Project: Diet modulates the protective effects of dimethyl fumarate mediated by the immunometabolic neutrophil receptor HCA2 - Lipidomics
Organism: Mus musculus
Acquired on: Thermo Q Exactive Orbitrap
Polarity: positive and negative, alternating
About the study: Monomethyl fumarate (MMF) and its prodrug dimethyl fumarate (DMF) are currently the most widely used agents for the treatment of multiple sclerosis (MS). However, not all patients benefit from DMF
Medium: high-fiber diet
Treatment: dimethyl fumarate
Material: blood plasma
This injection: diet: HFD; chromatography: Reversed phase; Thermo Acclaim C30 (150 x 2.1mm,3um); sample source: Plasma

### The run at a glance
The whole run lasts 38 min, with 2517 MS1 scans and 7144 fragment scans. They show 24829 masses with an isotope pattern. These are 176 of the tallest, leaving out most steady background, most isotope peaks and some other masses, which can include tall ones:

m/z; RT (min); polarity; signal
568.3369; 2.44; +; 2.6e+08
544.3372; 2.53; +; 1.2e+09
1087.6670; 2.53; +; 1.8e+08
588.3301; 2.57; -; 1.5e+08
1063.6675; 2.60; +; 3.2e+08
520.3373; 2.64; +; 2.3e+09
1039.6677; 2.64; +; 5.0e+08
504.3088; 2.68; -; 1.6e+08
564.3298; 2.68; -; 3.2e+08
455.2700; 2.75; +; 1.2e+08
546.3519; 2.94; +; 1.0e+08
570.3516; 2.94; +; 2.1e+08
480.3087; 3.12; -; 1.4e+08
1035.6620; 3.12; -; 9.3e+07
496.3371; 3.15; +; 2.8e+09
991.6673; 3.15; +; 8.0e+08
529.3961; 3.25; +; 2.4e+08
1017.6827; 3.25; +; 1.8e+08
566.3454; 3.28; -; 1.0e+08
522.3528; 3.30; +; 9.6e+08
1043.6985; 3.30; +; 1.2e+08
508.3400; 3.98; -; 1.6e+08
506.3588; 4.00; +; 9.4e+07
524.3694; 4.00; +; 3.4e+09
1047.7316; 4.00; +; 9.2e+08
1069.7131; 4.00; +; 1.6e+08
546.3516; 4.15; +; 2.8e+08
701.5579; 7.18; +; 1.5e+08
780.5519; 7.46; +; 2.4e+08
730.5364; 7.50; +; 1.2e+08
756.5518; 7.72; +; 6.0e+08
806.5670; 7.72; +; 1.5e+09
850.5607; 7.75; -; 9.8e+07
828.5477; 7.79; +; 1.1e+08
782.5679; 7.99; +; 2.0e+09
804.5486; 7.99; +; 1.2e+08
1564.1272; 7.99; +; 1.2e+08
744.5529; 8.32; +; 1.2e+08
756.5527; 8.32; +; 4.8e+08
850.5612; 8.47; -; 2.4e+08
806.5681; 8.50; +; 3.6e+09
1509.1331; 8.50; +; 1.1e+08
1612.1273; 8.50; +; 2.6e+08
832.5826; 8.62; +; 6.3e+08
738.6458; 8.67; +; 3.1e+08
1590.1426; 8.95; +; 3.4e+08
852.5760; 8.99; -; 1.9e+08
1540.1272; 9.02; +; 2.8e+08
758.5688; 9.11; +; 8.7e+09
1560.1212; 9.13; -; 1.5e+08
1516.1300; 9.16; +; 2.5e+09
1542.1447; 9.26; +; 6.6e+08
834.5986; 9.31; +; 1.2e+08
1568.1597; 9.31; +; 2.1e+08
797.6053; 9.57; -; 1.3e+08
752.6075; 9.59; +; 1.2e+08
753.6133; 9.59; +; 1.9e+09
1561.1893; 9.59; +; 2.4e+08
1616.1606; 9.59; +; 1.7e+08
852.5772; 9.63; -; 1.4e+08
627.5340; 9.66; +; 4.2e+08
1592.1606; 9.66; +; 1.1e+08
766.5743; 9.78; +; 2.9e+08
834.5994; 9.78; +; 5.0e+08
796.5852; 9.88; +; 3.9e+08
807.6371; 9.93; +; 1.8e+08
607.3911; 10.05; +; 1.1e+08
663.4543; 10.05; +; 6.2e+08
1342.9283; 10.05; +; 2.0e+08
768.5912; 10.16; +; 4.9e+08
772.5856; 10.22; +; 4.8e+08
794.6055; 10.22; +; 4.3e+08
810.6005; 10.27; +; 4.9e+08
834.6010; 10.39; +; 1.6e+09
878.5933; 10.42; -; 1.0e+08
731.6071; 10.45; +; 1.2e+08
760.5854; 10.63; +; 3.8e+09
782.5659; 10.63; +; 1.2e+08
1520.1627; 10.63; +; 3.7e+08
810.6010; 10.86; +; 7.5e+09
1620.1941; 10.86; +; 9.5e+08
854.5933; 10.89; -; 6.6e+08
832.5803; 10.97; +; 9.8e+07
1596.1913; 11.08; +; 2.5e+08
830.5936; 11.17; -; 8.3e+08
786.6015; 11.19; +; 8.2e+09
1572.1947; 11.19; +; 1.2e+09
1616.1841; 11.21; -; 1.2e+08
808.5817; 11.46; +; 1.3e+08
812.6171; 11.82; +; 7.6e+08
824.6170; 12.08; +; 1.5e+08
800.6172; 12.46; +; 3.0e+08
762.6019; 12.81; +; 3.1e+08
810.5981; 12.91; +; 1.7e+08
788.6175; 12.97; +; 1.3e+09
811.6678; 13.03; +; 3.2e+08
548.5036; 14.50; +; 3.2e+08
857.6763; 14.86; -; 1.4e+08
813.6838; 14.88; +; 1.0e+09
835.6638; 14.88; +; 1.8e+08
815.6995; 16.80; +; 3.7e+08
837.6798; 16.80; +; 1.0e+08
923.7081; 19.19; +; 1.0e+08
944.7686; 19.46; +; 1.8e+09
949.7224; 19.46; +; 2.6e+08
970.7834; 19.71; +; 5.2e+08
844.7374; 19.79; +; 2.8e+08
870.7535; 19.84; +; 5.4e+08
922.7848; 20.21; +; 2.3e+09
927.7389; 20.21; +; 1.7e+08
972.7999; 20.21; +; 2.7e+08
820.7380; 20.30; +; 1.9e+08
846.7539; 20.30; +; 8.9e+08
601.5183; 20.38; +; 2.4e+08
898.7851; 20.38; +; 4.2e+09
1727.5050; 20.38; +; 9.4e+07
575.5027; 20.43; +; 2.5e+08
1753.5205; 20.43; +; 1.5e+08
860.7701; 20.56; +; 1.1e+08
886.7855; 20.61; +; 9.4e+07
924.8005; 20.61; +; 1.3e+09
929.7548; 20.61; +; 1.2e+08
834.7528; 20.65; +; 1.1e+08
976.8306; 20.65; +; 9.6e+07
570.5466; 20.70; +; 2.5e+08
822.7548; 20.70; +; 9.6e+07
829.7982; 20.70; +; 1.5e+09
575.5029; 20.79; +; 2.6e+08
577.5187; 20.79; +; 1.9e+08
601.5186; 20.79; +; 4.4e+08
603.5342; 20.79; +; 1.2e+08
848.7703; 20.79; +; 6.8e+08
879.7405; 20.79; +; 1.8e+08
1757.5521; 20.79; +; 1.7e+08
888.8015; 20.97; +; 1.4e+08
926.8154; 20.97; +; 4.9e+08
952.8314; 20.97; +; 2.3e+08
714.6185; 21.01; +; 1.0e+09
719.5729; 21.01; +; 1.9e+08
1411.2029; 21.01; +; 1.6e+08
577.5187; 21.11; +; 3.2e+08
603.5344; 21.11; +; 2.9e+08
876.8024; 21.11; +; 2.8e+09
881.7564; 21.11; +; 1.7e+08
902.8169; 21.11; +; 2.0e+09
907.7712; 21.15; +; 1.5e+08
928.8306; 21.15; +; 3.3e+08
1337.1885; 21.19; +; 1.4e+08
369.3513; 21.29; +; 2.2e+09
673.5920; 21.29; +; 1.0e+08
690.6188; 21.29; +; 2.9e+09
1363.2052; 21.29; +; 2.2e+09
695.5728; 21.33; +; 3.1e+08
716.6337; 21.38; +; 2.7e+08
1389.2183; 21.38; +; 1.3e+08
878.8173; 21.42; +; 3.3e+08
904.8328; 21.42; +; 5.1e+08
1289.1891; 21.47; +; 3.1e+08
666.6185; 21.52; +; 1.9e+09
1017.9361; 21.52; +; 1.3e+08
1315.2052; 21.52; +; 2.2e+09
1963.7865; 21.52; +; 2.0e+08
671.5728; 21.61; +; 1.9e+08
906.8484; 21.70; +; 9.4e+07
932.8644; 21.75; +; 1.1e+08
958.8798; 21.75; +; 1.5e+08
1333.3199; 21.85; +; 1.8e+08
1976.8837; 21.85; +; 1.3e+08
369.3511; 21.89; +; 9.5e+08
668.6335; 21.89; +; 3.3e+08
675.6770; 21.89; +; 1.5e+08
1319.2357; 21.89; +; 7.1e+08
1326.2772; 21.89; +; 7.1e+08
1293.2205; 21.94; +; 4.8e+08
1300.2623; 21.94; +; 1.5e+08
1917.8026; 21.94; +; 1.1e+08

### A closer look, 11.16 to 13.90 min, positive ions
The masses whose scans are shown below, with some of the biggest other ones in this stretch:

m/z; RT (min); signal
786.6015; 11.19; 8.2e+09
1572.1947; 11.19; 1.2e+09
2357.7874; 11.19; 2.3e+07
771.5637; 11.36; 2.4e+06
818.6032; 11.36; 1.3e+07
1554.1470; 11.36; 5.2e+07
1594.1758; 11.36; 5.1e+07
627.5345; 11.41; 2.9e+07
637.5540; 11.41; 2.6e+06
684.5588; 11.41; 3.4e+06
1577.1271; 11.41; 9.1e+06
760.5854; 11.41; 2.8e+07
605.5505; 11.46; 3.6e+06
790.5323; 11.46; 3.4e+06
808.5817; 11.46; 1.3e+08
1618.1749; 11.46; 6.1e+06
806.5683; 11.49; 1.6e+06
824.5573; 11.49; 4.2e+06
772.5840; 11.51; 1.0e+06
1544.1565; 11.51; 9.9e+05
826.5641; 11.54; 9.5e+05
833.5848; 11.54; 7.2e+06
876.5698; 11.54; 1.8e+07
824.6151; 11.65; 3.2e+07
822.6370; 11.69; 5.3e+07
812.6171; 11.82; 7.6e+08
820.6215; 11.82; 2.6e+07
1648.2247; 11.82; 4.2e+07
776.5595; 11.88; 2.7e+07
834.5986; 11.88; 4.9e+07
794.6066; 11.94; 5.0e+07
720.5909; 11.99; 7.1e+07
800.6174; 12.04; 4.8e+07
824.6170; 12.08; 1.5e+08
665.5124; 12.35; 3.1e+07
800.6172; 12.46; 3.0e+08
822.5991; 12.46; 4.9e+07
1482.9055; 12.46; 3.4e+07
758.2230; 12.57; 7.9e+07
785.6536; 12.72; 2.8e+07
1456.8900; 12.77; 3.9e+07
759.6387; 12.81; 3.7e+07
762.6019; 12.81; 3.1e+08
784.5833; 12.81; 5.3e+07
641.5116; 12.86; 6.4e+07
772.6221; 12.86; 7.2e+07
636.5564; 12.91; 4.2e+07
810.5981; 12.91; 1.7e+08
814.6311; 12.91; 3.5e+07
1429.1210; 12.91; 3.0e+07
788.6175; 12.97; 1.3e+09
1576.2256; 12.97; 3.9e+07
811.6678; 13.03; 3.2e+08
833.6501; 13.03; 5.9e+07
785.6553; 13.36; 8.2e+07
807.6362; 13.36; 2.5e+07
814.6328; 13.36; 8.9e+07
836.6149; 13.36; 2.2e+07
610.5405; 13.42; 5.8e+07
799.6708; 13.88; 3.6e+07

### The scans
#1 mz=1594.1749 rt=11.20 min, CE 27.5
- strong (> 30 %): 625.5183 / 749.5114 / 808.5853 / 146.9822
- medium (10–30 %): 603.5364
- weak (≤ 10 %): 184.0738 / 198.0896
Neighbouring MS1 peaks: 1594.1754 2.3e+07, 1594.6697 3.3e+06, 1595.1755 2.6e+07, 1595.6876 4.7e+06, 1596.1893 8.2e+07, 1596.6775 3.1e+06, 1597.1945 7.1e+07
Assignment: Ion formula probably C88H168N2NaO16P2+. Another ion of the same compound would help confirm this. Some main peaks are unassigned, so the spectrum may be mixed.

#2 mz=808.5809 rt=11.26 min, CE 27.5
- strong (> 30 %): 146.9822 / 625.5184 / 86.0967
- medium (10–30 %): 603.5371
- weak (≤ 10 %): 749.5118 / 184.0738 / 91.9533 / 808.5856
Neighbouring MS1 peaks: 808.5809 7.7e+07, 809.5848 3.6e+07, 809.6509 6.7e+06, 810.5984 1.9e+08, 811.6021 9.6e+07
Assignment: Ion C44H84NNaO8P+, likely [M+Na]+ of C44H84NO8P; structure open. Class: Glycerophospholipids.
Assigned peaks:
808.5856 C44H84NNaO8P+ precursor
749.5118 C41H75NaO8P+ loss of C3H9N
146.9822 C2H5NaO4P+
86.0967 C5H12N+

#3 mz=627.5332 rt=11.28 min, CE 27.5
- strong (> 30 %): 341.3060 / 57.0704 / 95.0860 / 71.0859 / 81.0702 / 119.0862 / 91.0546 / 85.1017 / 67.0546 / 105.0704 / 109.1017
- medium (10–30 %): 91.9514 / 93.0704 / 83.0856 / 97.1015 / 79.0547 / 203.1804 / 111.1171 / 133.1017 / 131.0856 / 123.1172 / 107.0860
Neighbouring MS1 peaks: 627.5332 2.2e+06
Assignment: Ion formula probably C41H71O4+.
Assigned peaks:
341.3060 C21H41O3+
203.1804 C15H23+
133.1017 C10H13+
131.0856 C10H11+
123.1172 C9H15+
119.0862 C9H11+
111.1171 C8H15+
109.1017 C8H13+
107.0860 C8H11+
105.0704 C8H9+
97.1015 C7H13+
95.0860 C7H11+
93.0704 C7H9+
91.0546 C7H7+
85.1017 C6H13+
83.0856 C6H11+
81.0702 C6H9+
79.0547 C6H7+
71.0859 C5H11+
67.0546 C5H7+
57.0704 C4H9+

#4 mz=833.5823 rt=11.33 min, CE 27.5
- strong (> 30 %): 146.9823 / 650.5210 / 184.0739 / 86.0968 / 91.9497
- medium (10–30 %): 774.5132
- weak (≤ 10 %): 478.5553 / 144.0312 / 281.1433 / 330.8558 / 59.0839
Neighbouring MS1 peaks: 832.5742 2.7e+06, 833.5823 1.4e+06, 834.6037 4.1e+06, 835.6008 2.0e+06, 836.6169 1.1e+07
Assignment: Probably PC 38:4, C46H84NO8P, as [M+Na]+. The selected precursor is its M+1 isotope peak.

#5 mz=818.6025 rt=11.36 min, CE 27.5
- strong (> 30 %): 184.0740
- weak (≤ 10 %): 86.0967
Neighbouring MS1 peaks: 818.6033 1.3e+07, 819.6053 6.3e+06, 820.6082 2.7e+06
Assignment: Ion C48H85NO7P+, likely [M+H]+ of C48H84NO7P; structure open. Class: Glycerophospholipids.
Assigned peaks:
184.0740 C5H15NO4P+
86.0967 C5H12N+

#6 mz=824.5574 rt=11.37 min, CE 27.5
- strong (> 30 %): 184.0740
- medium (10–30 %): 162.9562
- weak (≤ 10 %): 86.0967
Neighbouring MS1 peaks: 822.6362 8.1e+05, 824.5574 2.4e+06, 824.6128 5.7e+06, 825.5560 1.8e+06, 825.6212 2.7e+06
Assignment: Appears at about the same time as scan 2, and together they fit one molecule, C44H84NO8P, as [M+Na]+ there and [M+K]+ here. Probably PC 36:2, C44H84NO8P, as [M+K]+. Another ion of the same compound would help confirm this. The spectrum may be mixed.
Assigned peaks:
162.9562 C2H5KO4P+
86.0967 C5H12N+

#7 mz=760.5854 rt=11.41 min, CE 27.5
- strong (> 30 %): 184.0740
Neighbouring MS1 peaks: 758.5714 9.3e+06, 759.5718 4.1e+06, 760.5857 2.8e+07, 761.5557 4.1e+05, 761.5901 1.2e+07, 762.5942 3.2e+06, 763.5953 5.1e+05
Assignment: Ion C42H83NO8P+, likely [M+H]+ of C42H82NO8P; structure open. Class: Glycerophospholipids.
Assigned peaks:
184.0740 C5H15NO4P+

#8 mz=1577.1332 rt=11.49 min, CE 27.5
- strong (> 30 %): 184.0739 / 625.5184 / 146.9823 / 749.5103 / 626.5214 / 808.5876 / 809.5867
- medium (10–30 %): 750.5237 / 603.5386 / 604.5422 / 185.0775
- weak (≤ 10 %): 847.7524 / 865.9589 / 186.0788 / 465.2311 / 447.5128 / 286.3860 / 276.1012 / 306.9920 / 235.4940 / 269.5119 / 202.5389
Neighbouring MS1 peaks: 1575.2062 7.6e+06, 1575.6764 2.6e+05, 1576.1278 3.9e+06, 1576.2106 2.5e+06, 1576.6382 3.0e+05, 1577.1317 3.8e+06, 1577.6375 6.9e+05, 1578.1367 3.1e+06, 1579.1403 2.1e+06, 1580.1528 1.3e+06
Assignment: Ion formula probably C88H160N3O16P2+. Another ion of the same compound would help confirm this. Some main peaks are unassigned, so the spectrum may be mixed.

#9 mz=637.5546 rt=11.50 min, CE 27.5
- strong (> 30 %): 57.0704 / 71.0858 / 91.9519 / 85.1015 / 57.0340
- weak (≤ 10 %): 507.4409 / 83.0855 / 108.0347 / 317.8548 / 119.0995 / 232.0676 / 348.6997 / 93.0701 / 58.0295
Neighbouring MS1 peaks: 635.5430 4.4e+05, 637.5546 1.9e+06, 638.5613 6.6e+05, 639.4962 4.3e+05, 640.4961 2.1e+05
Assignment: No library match. Formula: undetermined. By mass alone: 93.0701 C7H9+, 85.1015 C6H13+, 83.0855 C6H11+, 71.0858 C5H11+, 57.0704 C4H9+, 57.0340 C3H5O+.

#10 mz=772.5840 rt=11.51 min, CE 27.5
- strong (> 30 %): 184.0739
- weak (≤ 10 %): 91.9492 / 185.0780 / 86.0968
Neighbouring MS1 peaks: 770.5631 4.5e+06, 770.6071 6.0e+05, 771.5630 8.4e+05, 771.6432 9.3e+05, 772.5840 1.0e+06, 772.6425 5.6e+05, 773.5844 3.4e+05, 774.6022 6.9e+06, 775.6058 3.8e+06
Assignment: The ion is C43H83NO8P+.
Assigned peaks:
184.0739 C5H15NO4P+
86.0968 C5H12N+

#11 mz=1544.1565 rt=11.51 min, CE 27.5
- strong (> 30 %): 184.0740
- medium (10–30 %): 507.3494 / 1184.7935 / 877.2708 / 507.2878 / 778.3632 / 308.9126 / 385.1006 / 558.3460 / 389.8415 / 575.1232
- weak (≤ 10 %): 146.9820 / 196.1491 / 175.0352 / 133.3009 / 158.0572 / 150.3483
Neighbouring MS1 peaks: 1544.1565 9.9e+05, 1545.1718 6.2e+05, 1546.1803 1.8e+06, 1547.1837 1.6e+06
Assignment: Ion formula probably C86H165N2O16P2+.
Assigned peaks:
184.0740 C5H15NO4P+
175.0352 C5H7N2O5+
158.0572 C3H13NO4P+

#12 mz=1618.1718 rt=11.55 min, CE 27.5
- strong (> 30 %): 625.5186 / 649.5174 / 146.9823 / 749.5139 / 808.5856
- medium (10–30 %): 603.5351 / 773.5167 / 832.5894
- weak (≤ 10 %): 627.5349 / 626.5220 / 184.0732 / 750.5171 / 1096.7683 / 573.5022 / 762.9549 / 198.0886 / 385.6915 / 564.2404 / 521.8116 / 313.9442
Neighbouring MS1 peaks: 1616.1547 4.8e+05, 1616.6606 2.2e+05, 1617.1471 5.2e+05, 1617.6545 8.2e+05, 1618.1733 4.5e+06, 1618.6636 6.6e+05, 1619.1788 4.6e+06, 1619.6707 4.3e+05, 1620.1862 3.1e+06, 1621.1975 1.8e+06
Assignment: The ion is C90H168N2NaO16P2+. Another ion of the same compound would help confirm this. Some main peaks are unassigned, so the spectrum may be mixed.

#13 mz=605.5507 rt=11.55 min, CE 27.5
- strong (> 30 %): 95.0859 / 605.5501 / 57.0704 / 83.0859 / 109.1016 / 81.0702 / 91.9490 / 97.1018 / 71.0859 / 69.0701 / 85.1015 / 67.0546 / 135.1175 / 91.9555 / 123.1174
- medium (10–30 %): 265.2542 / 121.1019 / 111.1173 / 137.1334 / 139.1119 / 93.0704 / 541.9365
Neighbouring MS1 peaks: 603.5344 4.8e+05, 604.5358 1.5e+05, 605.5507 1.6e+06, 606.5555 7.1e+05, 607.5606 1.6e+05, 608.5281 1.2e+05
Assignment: Ion formula probably C39H73O4+.
Assigned peaks:
605.5501 C39H73O4+ precursor
265.2542 C18H33O+
139.1119 C9H15O+
137.1334 C10H17+
135.1175 C10H15+
123.1174 C9H15+
121.1019 C9H13+
111.1173 C8H15+
109.1016 C8H13+
97.1018 C7H13+
95.0859 C7H11+
93.0704 C7H9+
85.1015 C6H13+
83.0859 C6H11+
81.0702 C6H9+
71.0859 C5H11+
69.0701 C5H9+
67.0546 C5H7+
57.0704 C4H9+

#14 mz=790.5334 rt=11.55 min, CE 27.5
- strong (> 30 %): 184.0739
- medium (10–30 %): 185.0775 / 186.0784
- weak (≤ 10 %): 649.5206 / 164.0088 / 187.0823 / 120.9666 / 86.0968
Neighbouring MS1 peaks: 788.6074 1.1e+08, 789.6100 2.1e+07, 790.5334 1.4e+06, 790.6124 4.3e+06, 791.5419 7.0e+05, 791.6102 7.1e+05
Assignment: Ion formula probably C43H78NNaO8P+. The spectrum may be mixed.
Assigned peaks:
164.0088 C2H8NNaO4P+
86.0968 C5H12N+

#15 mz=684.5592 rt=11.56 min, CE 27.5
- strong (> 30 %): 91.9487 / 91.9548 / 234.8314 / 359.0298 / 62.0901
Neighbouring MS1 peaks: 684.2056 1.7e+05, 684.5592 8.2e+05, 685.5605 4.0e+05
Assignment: Reads as inorganic or metal-containing ion.

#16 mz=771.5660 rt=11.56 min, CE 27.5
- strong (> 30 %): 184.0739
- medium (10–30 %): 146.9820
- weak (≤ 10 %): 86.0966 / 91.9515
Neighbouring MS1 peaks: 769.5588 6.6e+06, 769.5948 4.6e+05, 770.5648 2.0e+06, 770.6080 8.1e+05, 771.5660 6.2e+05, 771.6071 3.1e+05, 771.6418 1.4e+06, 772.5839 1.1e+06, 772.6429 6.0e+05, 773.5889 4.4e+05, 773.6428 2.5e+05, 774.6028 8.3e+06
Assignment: A weak lead: PC 34:4, C42H76NO8P, [M+NH4]+. A better scan would help confirm this. The spectrum may be mixed.
Assigned peaks:
184.0739 C5H15NO4P+
86.0966 C5H12N+

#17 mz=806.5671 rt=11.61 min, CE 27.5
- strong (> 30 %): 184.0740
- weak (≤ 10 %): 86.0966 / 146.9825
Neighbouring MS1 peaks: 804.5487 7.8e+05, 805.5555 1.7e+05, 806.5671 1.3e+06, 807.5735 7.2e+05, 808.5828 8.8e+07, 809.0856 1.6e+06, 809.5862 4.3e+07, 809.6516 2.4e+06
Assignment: Ion C46H81NO8P+, likely [M+H]+ of C46H80NO8P; structure open. Class: Glycerophospholipids.
Assigned peaks:
184.0740 C5H15NO4P+
86.0966 C5H12N+

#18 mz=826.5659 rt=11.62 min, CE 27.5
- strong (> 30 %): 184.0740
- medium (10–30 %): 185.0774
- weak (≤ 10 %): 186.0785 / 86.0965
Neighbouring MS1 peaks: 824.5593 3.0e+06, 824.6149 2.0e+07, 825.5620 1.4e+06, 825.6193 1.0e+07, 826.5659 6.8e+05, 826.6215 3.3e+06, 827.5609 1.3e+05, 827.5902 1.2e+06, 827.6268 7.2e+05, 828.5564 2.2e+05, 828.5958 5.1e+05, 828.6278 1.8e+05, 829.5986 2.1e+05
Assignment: Ion formula probably C45H81NO10P+. Class: Glycerophospholipids. The spectrum may be mixed.
Candidates for C45H80NO10P [M+H]+, with the chance of each:
CCCCCCCCCCCCCCCCC(=O)OCC(COP(=O)([O-])OCC[N+](C)(C)C)OC(=O)CCCC=CCC1C=CC(=O)C1C=CC(O)CCCCC, p=13%
CCCCCCCCCCCCCCCCC(=O)OC(COC(=O)CCCC=CCC1C=CC(=O)C1C=CC(O)CCCCC)COP(=O)([O-])OCC[N+](C)(C)C, p=7%
not listed, p=80%
Assigned peaks:
184.0740 C5H15NO4P+
86.0965 C5H12N+

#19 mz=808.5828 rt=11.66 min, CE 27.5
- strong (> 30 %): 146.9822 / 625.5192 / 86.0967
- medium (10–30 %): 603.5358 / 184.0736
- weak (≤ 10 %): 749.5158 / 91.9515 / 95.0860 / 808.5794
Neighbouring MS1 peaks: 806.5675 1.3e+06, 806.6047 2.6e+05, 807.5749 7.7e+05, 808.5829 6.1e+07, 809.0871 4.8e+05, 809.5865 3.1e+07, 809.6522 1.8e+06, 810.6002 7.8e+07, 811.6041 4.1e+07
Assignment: This mass peaks at the same time as that of scan 6, and together they fit one molecule, C44H84NO8P, as [M+K]+ there and [M+Na]+ here. The ion is then C44H84NNaO8P+.
Assigned peaks:
808.5794 C44H84NNaO8P+ precursor
749.5158 C41H75NaO8P+ loss of C3H9N
146.9822 C2H5NaO4P+
95.0860 C7H11+
86.0967 C5H12N+

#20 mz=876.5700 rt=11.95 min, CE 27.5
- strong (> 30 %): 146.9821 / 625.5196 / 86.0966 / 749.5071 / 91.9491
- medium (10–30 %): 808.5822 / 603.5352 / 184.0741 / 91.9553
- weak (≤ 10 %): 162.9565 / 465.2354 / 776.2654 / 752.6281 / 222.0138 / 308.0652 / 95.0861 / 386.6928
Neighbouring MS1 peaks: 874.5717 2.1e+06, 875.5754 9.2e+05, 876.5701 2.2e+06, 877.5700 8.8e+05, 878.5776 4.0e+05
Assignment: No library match. Formula: undetermined. By mass alone: 95.0861 C7H11+, 86.0966 C5H12N+.

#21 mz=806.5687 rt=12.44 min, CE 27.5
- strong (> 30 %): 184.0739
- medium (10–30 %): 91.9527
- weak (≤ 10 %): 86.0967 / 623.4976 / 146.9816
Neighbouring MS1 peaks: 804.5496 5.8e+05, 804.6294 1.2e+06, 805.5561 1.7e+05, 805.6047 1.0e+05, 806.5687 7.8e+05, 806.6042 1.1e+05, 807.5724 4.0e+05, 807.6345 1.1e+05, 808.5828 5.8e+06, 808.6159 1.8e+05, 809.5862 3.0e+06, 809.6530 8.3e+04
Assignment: Ion C46H81NO8P+, likely [M+H]+ of C46H80NO8P; structure open. Class: Glycerophospholipids.
Assigned peaks:
184.0739 C5H15NO4P+
86.0967 C5H12N+

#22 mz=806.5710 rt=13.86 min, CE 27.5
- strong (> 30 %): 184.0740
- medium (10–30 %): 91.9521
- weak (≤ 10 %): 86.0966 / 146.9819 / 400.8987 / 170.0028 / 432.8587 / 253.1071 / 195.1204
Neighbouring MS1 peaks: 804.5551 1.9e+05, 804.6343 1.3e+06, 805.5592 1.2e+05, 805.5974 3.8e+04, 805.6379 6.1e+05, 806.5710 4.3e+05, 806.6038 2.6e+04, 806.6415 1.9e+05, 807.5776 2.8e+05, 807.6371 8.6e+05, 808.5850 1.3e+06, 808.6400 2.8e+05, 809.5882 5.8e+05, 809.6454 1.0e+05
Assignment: Ion C46H81NO8P+, likely [M+H]+ of C46H80NO8P; structure open. Class: Glycerophospholipids.
Assigned peaks:
253.1071 C13H17O5+
184.0740 C5H15NO4P+
86.0966 C5H12N+

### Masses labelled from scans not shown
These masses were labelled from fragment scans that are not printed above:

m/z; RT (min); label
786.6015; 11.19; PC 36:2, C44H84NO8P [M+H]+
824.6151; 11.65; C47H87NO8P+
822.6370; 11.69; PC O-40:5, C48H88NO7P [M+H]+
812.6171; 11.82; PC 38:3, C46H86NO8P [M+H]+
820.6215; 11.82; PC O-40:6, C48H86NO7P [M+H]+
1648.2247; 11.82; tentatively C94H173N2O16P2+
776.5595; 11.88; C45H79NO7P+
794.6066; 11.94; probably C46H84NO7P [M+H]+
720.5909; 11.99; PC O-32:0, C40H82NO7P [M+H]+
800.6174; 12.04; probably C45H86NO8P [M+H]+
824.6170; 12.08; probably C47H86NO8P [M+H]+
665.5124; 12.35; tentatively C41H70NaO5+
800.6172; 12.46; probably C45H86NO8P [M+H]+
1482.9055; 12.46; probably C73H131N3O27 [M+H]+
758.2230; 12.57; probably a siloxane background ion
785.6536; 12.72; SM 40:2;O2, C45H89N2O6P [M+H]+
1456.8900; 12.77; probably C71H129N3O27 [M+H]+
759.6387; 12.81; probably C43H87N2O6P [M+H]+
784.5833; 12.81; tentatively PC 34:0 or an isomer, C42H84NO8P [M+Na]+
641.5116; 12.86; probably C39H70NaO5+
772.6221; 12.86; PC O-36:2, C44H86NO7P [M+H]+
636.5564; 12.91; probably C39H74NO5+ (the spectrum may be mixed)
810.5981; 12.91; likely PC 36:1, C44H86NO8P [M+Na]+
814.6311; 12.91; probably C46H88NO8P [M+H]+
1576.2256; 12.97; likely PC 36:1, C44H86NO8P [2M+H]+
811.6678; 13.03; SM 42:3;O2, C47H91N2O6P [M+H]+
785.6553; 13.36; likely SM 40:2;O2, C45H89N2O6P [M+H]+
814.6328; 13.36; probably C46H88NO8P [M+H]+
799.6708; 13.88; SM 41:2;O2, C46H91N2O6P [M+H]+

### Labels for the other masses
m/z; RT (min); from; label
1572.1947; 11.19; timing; probably [2M+H]+ of the molecule that gives 786.6015 (PC 36:2)
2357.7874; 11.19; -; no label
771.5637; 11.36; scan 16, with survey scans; probably an isotope peak of 768.5555, and not the ion that its scan alone suggests
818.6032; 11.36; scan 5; probably C48H84NO7P [M+H]+
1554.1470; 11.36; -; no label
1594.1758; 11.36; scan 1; tentatively C88H168N2NaO16P2+ (the spectrum may be mixed)
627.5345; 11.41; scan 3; tentatively C41H71O4+
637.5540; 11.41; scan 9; no label
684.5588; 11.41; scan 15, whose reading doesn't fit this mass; no label
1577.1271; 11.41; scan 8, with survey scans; probably an isotope peak of 1576.1271, and not the ion that its scan alone suggests
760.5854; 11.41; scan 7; probably C42H82NO8P [M+H]+
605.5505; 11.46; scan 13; tentatively C39H73O4+
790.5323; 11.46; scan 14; tentatively C43H78NNaO8P+ (the spectrum may be mixed)
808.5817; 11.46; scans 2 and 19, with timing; probably [M+Na]+ of the molecule that gives 824.5573 (likely PC 36:2)
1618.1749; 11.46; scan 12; probably C90H168N2NaO16P2+ (the spectrum may be mixed)
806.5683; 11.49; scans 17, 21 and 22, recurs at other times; probably C46H80NO8P [M+H]+ (perhaps background, or a peak's tail)
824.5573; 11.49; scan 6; likely PC 36:2, C44H84NO8P [M+K]+ (the spectrum may be mixed)
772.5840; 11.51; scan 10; C43H83NO8P+
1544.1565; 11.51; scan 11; tentatively C86H165N2O16P2+
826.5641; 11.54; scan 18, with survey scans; probably an isotope peak of 824.5573, and not the ion that its scan alone suggests
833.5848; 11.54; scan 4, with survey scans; probably an isotope peak of 832.5817
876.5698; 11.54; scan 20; no label
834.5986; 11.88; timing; probably [M+Na]+ of the molecule that gives 812.6171 (PC 38:3)
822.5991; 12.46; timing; probably [M+Na]+ of the molecule that gives 800.6172 (C45H86NO8P)
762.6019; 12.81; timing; probably [M+H]+ of the molecule that gives 784.5833 (tentatively PC 34:0 or an isomer)
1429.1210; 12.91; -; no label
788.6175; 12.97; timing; probably [M+H]+ of the molecule that gives 810.5981 (likely PC 36:1)
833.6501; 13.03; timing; probably [M+Na]+ of the molecule that gives 811.6678 (SM 42:3;O2)
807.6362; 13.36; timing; probably [M+Na]+ of the molecule that gives 785.6553 (likely SM 40:2;O2)
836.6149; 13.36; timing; probably [M+Na]+ of the molecule that gives 814.6328 (C46H88NO8P)
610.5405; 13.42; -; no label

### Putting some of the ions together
- At 11.19 min, 2 masses probably come from one molecule, PC 36:2 (C44H84NO8P): 786.6015 [M+H]+ and 1572.1947 [2M+H]+.
- At 11.49 min, 2 masses probably come from one molecule, likely PC 36:2 (C44H84NO8P): 824.5573 [M+K]+ and 808.5817 [M+Na]+.
- At 11.82 min, 2 masses probably come from one molecule, PC 38:3 (C46H86NO8P): 812.6171 [M+H]+ and 834.5986 [M+Na]+.
- At 12.46 min, 2 masses probably come from one molecule, C45H86NO8P: 800.6172 [M+H]+ and 822.5991 [M+Na]+.
- At 12.81 min, 2 masses probably come from one molecule, tentatively PC 34:0 or an isomer (C42H84NO8P): 784.5833 [M+Na]+ and 762.6019 [M+H]+.
- At 12.91 min, 2 masses probably come from one molecule, likely PC 36:1 (C44H86NO8P): 810.5981 [M+Na]+ and 788.6175 [M+H]+.
- At 13.03 min, 2 masses probably come from one molecule, SM 42:3;O2 (C47H91N2O6P): 811.6678 [M+H]+ and 833.6501 [M+Na]+.
- At 13.36 min, 2 masses probably come from one molecule, likely SM 40:2;O2 (C45H89N2O6P): 785.6553 [M+H]+ and 807.6362 [M+Na]+.
- At 13.36 min, 2 masses probably come from one molecule, C46H88NO8P: 814.6328 [M+H]+ and 836.6149 [M+Na]+.